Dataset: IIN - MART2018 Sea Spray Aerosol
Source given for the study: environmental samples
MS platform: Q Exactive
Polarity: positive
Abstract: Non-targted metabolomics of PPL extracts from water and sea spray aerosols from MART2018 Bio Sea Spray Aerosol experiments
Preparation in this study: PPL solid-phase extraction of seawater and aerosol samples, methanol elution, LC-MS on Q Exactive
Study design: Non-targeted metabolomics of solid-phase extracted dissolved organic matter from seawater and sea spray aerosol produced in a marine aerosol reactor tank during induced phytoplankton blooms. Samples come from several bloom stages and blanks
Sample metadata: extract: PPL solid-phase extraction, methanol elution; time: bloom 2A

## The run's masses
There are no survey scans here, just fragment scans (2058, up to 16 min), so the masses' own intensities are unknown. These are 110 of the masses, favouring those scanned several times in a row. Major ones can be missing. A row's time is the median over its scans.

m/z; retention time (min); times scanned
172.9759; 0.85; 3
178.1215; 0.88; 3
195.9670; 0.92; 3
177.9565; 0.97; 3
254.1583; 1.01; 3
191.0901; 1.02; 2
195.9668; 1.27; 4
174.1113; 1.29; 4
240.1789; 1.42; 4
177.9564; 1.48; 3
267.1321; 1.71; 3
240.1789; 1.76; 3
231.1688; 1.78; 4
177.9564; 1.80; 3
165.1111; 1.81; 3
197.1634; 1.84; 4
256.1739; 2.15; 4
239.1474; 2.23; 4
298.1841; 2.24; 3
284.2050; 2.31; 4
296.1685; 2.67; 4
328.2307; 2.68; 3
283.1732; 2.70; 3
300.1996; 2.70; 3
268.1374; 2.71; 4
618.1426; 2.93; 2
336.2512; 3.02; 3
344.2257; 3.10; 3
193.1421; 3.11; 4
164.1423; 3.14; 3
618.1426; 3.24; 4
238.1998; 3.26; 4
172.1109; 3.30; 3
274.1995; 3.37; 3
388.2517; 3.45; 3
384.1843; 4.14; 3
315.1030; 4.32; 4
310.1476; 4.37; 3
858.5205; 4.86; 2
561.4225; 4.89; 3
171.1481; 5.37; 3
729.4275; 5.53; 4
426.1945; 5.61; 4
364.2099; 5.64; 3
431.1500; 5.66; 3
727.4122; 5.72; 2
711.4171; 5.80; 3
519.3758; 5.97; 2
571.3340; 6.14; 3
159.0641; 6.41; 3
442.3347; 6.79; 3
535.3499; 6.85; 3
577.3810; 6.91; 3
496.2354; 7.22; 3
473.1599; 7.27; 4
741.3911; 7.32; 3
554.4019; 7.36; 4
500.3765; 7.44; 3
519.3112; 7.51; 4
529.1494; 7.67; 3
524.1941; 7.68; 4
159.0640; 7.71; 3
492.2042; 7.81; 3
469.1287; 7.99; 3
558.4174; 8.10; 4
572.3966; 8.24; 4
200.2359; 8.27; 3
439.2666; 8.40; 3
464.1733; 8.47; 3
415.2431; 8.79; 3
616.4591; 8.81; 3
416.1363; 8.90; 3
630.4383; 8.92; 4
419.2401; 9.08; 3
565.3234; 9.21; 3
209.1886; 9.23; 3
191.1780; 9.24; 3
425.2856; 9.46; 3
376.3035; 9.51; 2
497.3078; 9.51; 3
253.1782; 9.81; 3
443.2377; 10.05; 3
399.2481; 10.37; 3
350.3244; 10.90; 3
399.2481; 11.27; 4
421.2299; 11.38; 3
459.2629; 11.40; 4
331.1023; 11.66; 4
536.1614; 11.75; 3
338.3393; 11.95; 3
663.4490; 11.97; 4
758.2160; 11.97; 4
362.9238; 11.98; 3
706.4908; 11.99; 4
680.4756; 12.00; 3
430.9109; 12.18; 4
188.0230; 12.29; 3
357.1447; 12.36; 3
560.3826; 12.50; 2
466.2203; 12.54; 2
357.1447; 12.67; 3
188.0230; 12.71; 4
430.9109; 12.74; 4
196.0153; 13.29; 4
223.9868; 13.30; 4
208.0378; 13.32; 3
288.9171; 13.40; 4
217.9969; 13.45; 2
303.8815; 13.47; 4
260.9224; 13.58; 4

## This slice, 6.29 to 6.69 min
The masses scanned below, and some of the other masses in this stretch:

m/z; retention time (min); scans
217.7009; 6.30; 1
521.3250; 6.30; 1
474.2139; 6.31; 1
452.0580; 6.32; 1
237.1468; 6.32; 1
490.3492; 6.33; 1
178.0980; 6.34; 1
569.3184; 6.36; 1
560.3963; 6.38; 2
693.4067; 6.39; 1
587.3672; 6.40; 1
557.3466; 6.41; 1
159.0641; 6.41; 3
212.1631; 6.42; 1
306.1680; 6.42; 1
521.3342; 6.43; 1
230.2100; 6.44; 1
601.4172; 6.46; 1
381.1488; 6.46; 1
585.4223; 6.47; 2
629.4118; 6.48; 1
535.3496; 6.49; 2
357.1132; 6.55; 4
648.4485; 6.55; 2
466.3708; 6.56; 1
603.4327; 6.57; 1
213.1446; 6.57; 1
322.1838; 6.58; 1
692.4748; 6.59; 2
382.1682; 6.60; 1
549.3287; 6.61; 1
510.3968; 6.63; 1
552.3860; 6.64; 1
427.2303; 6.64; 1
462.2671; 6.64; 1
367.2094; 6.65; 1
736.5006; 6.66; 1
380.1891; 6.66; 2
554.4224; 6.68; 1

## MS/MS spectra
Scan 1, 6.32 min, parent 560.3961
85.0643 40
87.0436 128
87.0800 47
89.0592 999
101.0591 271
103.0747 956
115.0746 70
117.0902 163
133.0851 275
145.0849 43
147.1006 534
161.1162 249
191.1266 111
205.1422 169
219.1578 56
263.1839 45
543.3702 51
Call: Ion C26H58NO11+, likely [M+NH4]+ of C26H54O11; structure open. Confidence 0.96. Likely class: Organooxygen compounds.
Assigned peaks:
543.3702 = C26H55O11+ (NH3 lost)
263.1839 = C13H27O5+
219.1578 = C11H23O4+
205.1422 = C10H21O4+
191.1266 = C9H19O4+
161.1162 = C8H17O3+
147.1006 = C7H15O3+
145.0849 = C7H13O3+
133.0851 = C6H13O3+
117.0902 = C6H13O2+
115.0746 = C6H11O2+
103.0747 = C5H11O2+
101.0591 = C5H9O2+
89.0592 = C4H9O2+
87.0800 = C5H11O+
87.0436 = C4H7O2+
85.0643 = C5H9O+

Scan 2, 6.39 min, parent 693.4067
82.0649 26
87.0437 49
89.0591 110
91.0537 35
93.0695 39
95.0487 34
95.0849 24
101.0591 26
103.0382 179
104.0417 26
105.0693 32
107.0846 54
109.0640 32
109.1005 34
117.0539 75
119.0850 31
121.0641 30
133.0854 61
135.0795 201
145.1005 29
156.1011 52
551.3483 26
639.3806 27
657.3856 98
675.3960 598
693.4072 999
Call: Candidate ion formulas, none certain: C40H57N2O8+ 0.72. The first would be C40H56N2O8 as [M+H]+. If C40H57N2O8+: peaks explained: 675.3960 C40H55N2O7+, 657.3856 C40H53N2O6+, 551.3483 C38H47O3+, 156.1011 C8H14NO2+, 145.1005 C11H13+, 135.0795 C9H11O+, 121.0641 C8H9O+, 119.0850 C9H11+, 117.0539 C5H9O3+, 109.1005 C8H13+, 109.0640 C7H9O+, 107.0846 C8H11+, 105.0693 C8H9+, 103.0382 C4H7O3+, 101.0591 C5H9O2+, 95.0849 C7H11+, 95.0487 C6H7O+, 93.0695 C7H9+, 91.0537 C7H7+, 87.0437 C4H7O2+, 82.0649 C5H8N+. Neutral losses: H2O to 675.3960, 2 H2O to 657.3856.

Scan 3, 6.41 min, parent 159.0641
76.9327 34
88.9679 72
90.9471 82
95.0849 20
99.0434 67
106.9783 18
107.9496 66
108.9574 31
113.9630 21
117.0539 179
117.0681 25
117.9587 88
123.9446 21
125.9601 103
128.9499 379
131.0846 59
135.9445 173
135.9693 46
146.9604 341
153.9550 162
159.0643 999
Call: Likely inorganic or metal-containing ion. Confidence 0.80.

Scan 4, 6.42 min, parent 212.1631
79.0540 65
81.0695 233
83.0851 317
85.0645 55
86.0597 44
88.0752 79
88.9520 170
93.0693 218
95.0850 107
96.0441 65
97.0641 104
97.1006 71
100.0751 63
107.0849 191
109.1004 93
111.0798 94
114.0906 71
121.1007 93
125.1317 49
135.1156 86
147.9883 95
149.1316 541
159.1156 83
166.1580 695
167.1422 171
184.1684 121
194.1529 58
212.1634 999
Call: The ion is C12H22NO2+. Confidence 1.00.
Assigned peaks:
212.1634 = C12H22NO2+ precursor
194.1529 = C12H20NO+ (H2O lost)
184.1684 = C11H22NO+ (CO lost)
167.1422 = C11H19O+ (CH3NO lost)
166.1580 = C11H20N+ (CH2O2 lost)
159.1156 = C12H15+ (2 H2O + NH3 lost)
149.1316 = C11H17+ (CH5NO2 lost)
135.1156 = C10H15+ (C2H7NO2 lost)
125.1317 = C9H17+ (C3H5NO2 lost)
121.1007 = C9H13+ (C3H9NO2 lost)
114.0906 = C6H12NO+ (C6H10O lost)
111.0798 = C7H11O+ (C5H11NO lost)
109.1004 = C8H13+ (C4H9NO2 lost)
107.0849 = C8H11+ (C4H11NO2 lost)
100.0751 = C5H10NO+ (C7H12O lost)
97.1006 = C7H13+ (C5H9NO2 lost)
97.0641 = C6H9O+ (C6H13NO lost)
96.0441 = C5H6NO+ (C7H16O lost)
95.0850 = C7H11+ (C5H11NO2 lost)
93.0693 = C7H9+ (C5H13NO2 lost)
88.0752 = C4H10NO+ (C8H12O lost)
86.0597 = C4H8NO+ (C8H14O lost)
85.0645 = C5H9O+ (C7H13NO lost)
83.0851 = C6H11+ (C6H11NO2 lost)
81.0695 = C6H9+ (C6H13NO2 lost)
79.0540 = C6H7+ (C6H15NO2 lost)

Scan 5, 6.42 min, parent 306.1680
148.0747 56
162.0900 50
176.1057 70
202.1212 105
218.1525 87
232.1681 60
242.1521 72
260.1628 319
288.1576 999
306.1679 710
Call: Ion C17H24NO4+, likely [M+H]+ of C17H23NO4; structure open. Confidence 0.85.
Assigned peaks:
306.1679 = C17H24NO4+ precursor
288.1576 = C17H22NO3+ (H2O lost)
260.1628 = C16H22NO2+ (CH2O2 lost)
242.1521 = C16H20NO+ (CH2O2 + H2O lost)
232.1681 = C15H22NO+ (C2H2O3 lost)
218.1525 = C14H20NO+ (C3H4O3 lost)
202.1212 = C13H16NO+ (C4H8O3 lost)
176.1057 = C11H14NO+ (C6H10O3 lost)
162.0900 = C10H12NO+ (C7H12O3 lost)
148.0747 = C9H10NO+ (C8H14O3 lost)

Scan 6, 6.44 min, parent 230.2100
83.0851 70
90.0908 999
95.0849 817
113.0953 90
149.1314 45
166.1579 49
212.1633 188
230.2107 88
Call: The ion is C13H28NO2+. Confidence 0.99.
Assigned peaks:
230.2107 = C13H28NO2+ precursor
166.1579 = C11H20N+
149.1314 = C11H17+
113.0953 = C7H13O+ (C6H15NO lost)
95.0849 = C7H11+
90.0908 = C4H12NO+ (C9H16O lost)
83.0851 = C6H11+ (C7H17NO2 lost)

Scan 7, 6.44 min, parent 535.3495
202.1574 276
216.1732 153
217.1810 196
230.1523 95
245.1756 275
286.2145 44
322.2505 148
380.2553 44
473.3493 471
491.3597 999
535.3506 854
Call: Tentative composition C33H47N2O4+. Confidence 0.53.
Assigned peaks:
535.3506 = C33H47N2O4+ precursor
491.3597 = C32H47N2O2+ (CO2 lost)
473.3493 = C32H45N2O+ (CH2O3 lost)
380.2553 = C25H34NO2+ (C8H13NO2 lost)
322.2505 = C23H32N+
286.2145 = C19H28NO+
245.1756 = C16H23NO+•
230.1523 = C15H20NO+
217.1810 = C15H23N+•
216.1732 = C15H22N+
202.1574 = C14H20N+

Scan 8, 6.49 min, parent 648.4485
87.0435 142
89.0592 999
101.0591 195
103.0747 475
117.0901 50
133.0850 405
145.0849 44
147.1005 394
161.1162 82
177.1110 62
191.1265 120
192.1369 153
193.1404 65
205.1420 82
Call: Ion C30H66NO13+, likely [M+NH4]+ of C30H62O13; structure open. Confidence 0.87. Likely class: Organooxygen compounds.
Assigned peaks:
205.1420 = C10H21O4+
192.1369 = C12H18NO+
191.1265 = C9H19O4+
177.1110 = C8H17O4+
161.1162 = C8H17O3+
147.1005 = C7H15O3+
145.0849 = C7H13O3+
133.0850 = C6H13O3+
117.0901 = C6H13O2+
103.0747 = C5H11O2+
101.0591 = C5H9O2+
89.0592 = C4H9O2+
87.0435 = C4H7O2+

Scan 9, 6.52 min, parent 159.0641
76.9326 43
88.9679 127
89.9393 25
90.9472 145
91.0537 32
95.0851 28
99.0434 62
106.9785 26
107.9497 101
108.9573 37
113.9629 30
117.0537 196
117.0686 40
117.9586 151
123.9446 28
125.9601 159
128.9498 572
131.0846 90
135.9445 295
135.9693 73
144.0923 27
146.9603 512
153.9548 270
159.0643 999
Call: Likely inorganic or metal-containing ion. Confidence 0.80.

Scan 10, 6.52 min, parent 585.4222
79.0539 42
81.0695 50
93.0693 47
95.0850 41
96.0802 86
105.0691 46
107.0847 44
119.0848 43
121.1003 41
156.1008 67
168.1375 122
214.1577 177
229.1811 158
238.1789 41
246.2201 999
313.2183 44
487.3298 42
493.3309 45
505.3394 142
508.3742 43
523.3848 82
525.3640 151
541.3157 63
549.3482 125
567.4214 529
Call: The ion is C35H57N2O5+. Another ion of the same compound would help confirm this. Confidence 0.94.
Assigned peaks:
525.3640 = C32H49N2O4+ (C3H8O lost)
523.3848 = C33H51N2O3+ (C2H6O2 lost)
508.3742 = C33H50NO3+ (C2H7NO2 lost)
505.3394 = C32H45N2O3+
487.3298 = C32H43N2O2+
246.2201 = C17H28N+
238.1789 = C14H24NO2+
229.1811 = C16H23N+•
214.1577 = C15H20N+
168.1375 = C10H18NO+
156.1008 = C8H14NO2+
121.1003 = C9H13+
119.0848 = C9H11+
107.0847 = C8H11+
105.0691 = C8H9+
96.0802 = C6H10N+
95.0850 = C7H11+
93.0693 = C7H9+
81.0695 = C6H9+
79.0539 = C6H7+

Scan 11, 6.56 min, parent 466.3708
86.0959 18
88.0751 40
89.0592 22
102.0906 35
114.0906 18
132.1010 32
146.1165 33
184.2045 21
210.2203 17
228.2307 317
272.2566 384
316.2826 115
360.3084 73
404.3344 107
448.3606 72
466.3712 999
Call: Tentative composition C24H52NO7+. Confidence 0.51.
Assigned peaks:
466.3712 = C24H52NO7+ precursor
448.3606 = C24H50NO6+ (H2O lost)
404.3344 = C22H46NO5+ (C2H6O2 lost)
360.3084 = C20H42NO4+ (C4H10O3 lost)
316.2826 = C18H38NO3+ (C6H14O4 lost)
272.2566 = C16H34NO2+ (C8H18O5 lost)
228.2307 = C14H30NO+
210.2203 = C14H28N+
184.2045 = C12H26N+
146.1165 = C7H16NO2+
132.1010 = C6H14NO2+
114.0906 = C6H12NO+
102.0906 = C5H12NO+
88.0751 = C4H10NO+
86.0959 = C5H12N+

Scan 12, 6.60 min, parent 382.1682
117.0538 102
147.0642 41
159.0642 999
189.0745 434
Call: Ion C15H28NO10+, likely [M+NH4]+ of C15H24O10; structure open. Confidence 0.97.
Ranked candidates for C15H24O10 [M+NH4]+:
CC(=O)OCC(COC(C)=O)OCOC(COC(C)=O)COC(C)=O (in silico): 6%
CC(=O)OCC(COCOCC(COC(C)=O)OC(C)=O)OC(C)=O (in silico): 4%
other: 90%
Assigned peaks:
189.0745 = C8H13O5+ (C7H15NO5 lost)
159.0642 = C7H11O4+
147.0642 = C6H11O4+
117.0538 = C5H9O3+

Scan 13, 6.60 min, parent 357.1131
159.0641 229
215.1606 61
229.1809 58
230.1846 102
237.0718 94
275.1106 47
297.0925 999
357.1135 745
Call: Ion C14H22NaO9+, likely [M+Na]+ of C14H22O9; structure open. Confidence 0.99.
Ranked candidates for C14H22O9 [M+Na]+:
[2-acetyloxy-3-(2,3-diacetyloxypropoxy)propyl] acetate, CC(=O)OCC(COCC(COC(C)=O)OC(C)=O)OC(C)=O: 43%
CC(=O)OCC(COC(C)=O)OCC(COC(C)=O)OC(C)=O: 13%
CC(=O)OCC(COC(C)=O)OC(COC(C)=O)COC(C)=O: 9%
other: 35%
Assigned peaks:
357.1135 = C14H22NaO9+ precursor
297.0925 = C12H18NaO7+ (C2H4O2 lost)
275.1106 = C12H19O7+ (C2H3NaO2 lost)
237.0718 = C10H14NaO5+ (C4H8O4 lost)
159.0641 = C7H11O4+ (C7H11NaO5 lost)

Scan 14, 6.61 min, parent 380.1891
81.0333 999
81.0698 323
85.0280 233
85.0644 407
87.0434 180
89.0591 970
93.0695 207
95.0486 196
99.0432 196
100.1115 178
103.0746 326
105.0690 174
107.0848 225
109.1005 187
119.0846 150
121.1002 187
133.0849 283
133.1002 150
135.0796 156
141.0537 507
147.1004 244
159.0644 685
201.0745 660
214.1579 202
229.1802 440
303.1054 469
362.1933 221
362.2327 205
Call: The ion is C16H30NO9+. Confidence 0.99.
Assigned peaks:
303.1054 = C13H19O8+
214.1579 = C15H20N+
201.0745 = C9H13O5+ (C7H17NO4 lost)
159.0644 = C7H11O4+
147.1004 = C7H15O3+
141.0537 = C7H9O3+
135.0796 = C9H11O+
133.1002 = C10H13+
133.0849 = C6H13O3+
121.1002 = C9H13+
119.0846 = C9H11+
109.1005 = C8H13+
107.0848 = C8H11+
105.0690 = C8H9+
103.0746 = C5H11O2+
99.0432 = C5H7O2+
95.0486 = C6H7O+
93.0695 = C7H9+
89.0591 = C4H9O2+
87.0434 = C4H7O2+
85.0644 = C5H9O+
85.0280 = C4H5O2+
81.0698 = C6H9+
81.0333 = C5H5O+

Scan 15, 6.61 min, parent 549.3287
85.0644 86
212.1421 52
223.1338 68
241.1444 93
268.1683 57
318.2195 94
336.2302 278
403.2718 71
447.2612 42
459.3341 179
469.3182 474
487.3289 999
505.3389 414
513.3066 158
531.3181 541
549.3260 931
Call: Tentative composition C33H45N2O5+. Confidence 0.77.
Assigned peaks:
549.3260 = C33H45N2O5+ precursor
531.3181 = C33H43N2O4+ (H2O lost)
513.3066 = C33H41N2O3+ (2 H2O lost)
505.3389 = C32H45N2O3+ (CO2 lost)
487.3289 = C32H43N2O2+ (CH2O3 lost)
469.3182 = C32H41N2O+ (CH4O4 lost)
459.3341 = C31H43N2O+ (C2H2O4 lost)
447.2612 = C28H35N2O3+ (C5H10O2 lost)
403.2718 = C27H35N2O+ (C6H10O4 lost)
336.2302 = C23H30NO+
318.2195 = C23H28N+
268.1683 = C18H22NO+
212.1421 = C15H18N+
85.0644 = C5H9O+

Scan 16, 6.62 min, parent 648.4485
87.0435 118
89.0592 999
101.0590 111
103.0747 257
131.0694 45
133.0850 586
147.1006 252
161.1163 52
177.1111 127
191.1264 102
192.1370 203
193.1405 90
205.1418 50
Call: The ion is C30H66NO13+. Confidence 0.94. Likely class: Organooxygen compounds.
Assigned peaks:
205.1418 = C10H21O4+
192.1370 = C12H18NO+
191.1264 = C9H19O4+
177.1111 = C8H17O4+
161.1163 = C8H17O3+
147.1006 = C7H15O3+
133.0850 = C6H13O3+
131.0694 = C6H11O3+
103.0747 = C5H11O2+
101.0590 = C5H9O2+
89.0592 = C4H9O2+
87.0435 = C4H7O2+

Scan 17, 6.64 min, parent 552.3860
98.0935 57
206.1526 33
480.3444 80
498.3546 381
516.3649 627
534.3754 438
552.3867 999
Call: The ion is C31H54NO7+. Confidence 0.99.
Assigned peaks:
552.3867 = C31H54NO7+ precursor
534.3754 = C31H52NO6+ (H2O lost)
516.3649 = C31H50NO5+ (2 H2O lost)
498.3546 = C31H48NO4+ (3 H2O lost)
480.3444 = C31H46NO3+
206.1526 = C13H20NO+

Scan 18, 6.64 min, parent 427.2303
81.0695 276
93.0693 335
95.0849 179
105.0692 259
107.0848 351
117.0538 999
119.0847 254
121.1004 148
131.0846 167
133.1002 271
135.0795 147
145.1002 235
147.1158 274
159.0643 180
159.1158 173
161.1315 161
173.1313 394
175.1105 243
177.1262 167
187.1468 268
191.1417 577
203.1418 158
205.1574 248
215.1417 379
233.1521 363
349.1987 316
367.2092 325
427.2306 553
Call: Ion C22H35O8+, likely [M+H]+ of C22H34O8; structure open. Confidence 0.78.
Assigned peaks:
427.2306 = C22H35O8+ precursor
367.2092 = C20H31O6+ (C2H4O2 lost)
349.1987 = C20H29O5+ (C2H6O3 lost)
233.1521 = C15H21O2+ (C7H14O6 lost)
215.1417 = C15H19O+
205.1574 = C14H21O+
203.1418 = C14H19O+
191.1417 = C13H19O+
187.1468 = C14H19+
177.1262 = C12H17O+
175.1105 = C12H15O+
173.1313 = C13H17+
161.1315 = C12H17+
159.1158 = C12H15+
159.0643 = C7H11O4+
147.1158 = C11H15+
145.1002 = C11H13+
135.0795 = C9H11O+
133.1002 = C10H13+
131.0846 = C10H11+
121.1004 = C9H13+
119.0847 = C9H11+
117.0538 = C5H9O3+
107.0848 = C8H11+
105.0692 = C8H9+
95.0849 = C7H11+
93.0693 = C7H9+
81.0695 = C6H9+

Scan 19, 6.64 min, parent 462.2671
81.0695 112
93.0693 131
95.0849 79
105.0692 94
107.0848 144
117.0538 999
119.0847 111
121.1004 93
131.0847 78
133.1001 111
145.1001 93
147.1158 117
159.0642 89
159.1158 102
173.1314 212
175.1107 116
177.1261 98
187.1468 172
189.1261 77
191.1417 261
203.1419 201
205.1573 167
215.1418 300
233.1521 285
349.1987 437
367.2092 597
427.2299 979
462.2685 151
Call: Ion C22H40NO9+, likely [M+NH4]+ of C22H36O9; structure open. Confidence 0.98.
Assigned peaks:
462.2685 = C22H40NO9+ precursor
427.2299 = C22H35O8+ (H2O + NH3 lost)
367.2092 = C20H31O6+
349.1987 = C20H29O5+
233.1521 = C15H21O2+
215.1418 = C15H19O+
205.1573 = C14H21O+
203.1419 = C14H19O+
191.1417 = C13H19O+
189.1261 = C13H17O+
187.1468 = C14H19+
177.1261 = C12H17O+
175.1107 = C12H15O+
173.1314 = C13H17+
159.1158 = C12H15+
159.0642 = C7H11O4+
147.1158 = C11H15+
145.1001 = C11H13+
133.1001 = C10H13+
131.0847 = C10H11+
121.1004 = C9H13+
119.0847 = C9H11+
117.0538 = C5H9O3+
107.0848 = C8H11+
105.0692 = C8H9+
95.0849 = C7H11+
93.0693 = C7H9+
81.0695 = C6H9+

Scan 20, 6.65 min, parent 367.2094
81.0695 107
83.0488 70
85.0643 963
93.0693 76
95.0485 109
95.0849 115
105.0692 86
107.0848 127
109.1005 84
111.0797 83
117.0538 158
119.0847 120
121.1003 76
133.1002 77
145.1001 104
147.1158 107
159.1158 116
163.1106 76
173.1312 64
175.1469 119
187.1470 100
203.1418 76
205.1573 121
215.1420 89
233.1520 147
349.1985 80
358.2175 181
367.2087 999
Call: The ion is C20H31O6+. Confidence 1.00.
Assigned peaks:
367.2087 = C20H31O6+ precursor
349.1985 = C20H29O5+ (H2O lost)
233.1520 = C15H21O2+ (C5H10O4 lost)
215.1420 = C15H19O+ (C5H12O5 lost)
205.1573 = C14H21O+ (C6H10O5 lost)
203.1418 = C14H19O+ (C6H12O5 lost)
187.1470 = C14H19+ (C6H12O6 lost)
175.1469 = C13H19+ (C7H12O6 lost)
173.1312 = C13H17+ (C7H14O6 lost)
163.1106 = C11H15O+
159.1158 = C12H15+
147.1158 = C11H15+
145.1001 = C11H13+
133.1002 = C10H13+
121.1003 = C9H13+
119.0847 = C9H11+
117.0538 = C5H9O3+
111.0797 = C7H11O+
109.1005 = C8H13+
107.0848 = C8H11+
105.0692 = C8H9+
95.0849 = C7H11+
95.0485 = C6H7O+
93.0693 = C7H9+
85.0643 = C5H9O+
83.0488 = C5H7O+
81.0695 = C6H9+

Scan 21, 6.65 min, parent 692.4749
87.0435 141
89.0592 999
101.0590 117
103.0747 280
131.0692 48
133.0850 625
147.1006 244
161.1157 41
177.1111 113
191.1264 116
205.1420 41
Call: Ion C32H70NO14+, likely [M+NH4]+ of C32H66O14; structure open. Confidence 0.81. Likely class: Organooxygen compounds.
Assigned peaks:
205.1420 = C10H21O4+
191.1264 = C9H19O4+
177.1111 = C8H17O4+
161.1157 = C8H17O3+
147.1006 = C7H15O3+
133.0850 = C6H13O3+
131.0692 = C6H11O3+
103.0747 = C5H11O2+
101.0590 = C5H9O2+
89.0592 = C4H9O2+
87.0435 = C4H7O2+

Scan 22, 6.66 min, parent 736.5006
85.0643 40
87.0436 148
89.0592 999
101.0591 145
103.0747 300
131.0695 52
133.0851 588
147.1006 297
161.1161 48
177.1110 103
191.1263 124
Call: By mass alone: 147.1006 C7H15O3+, 133.0851 C6H13O3+, 131.0695 C6H11O3+, 103.0747 C5H11O2+, 101.0591 C5H9O2+, 89.0592 C4H9O2+, 87.0436 C4H7O2+.

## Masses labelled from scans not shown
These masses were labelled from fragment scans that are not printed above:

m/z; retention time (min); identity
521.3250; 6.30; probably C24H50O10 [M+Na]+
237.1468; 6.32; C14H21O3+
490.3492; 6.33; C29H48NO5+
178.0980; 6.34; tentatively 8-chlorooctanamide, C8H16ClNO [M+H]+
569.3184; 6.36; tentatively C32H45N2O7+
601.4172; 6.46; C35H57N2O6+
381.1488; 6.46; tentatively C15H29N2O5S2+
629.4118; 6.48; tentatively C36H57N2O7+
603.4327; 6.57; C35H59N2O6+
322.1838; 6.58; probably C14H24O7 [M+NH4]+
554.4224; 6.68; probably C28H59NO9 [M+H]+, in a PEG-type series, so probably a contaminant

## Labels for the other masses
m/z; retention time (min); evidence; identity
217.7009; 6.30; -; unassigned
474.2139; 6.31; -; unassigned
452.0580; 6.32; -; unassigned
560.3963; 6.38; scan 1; probably C26H54O11 [M+NH4]+
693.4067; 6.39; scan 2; unassigned
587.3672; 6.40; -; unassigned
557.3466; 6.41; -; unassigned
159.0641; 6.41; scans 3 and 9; probably an inorganic or metal-containing ion
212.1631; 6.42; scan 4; C12H22NO2+
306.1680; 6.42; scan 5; probably C17H23NO4 [M+H]+
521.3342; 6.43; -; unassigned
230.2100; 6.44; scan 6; C13H28NO2+
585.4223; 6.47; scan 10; probably C35H57N2O5+
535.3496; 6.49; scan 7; tentatively C33H47N2O4+
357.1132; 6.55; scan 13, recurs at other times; probably C14H22O9 [M+Na]+ (perhaps background, or a peak's tail)
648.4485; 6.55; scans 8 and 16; probably C30H62O13 [M+NH4]+
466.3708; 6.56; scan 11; tentatively C24H52NO7+, in a PEG-type series, so probably a contaminant
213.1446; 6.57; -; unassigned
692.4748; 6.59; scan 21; probably C32H66O14 [M+NH4]+
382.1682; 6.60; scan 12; probably C15H24O10 [M+NH4]+
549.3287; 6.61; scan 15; tentatively C33H45N2O5+
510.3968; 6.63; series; probably a PEG-type polymer or detergent, one of a series with steps of C2H4O
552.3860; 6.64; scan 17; C31H54NO7+
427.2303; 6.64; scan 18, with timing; probably [M+H-H2O]+ of the molecule that gives 462.2671 (C22H36O9)
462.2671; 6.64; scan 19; probably C22H36O9 [M+NH4]+
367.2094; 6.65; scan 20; C20H31O6+
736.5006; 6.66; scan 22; unassigned
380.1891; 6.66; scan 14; C16H30NO9+

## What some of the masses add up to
- At 6.64 min, 2 masses probably come from one molecule, C22H36O9: 462.2671 [M+NH4]+ and 427.2303 [M+H-H2O]+.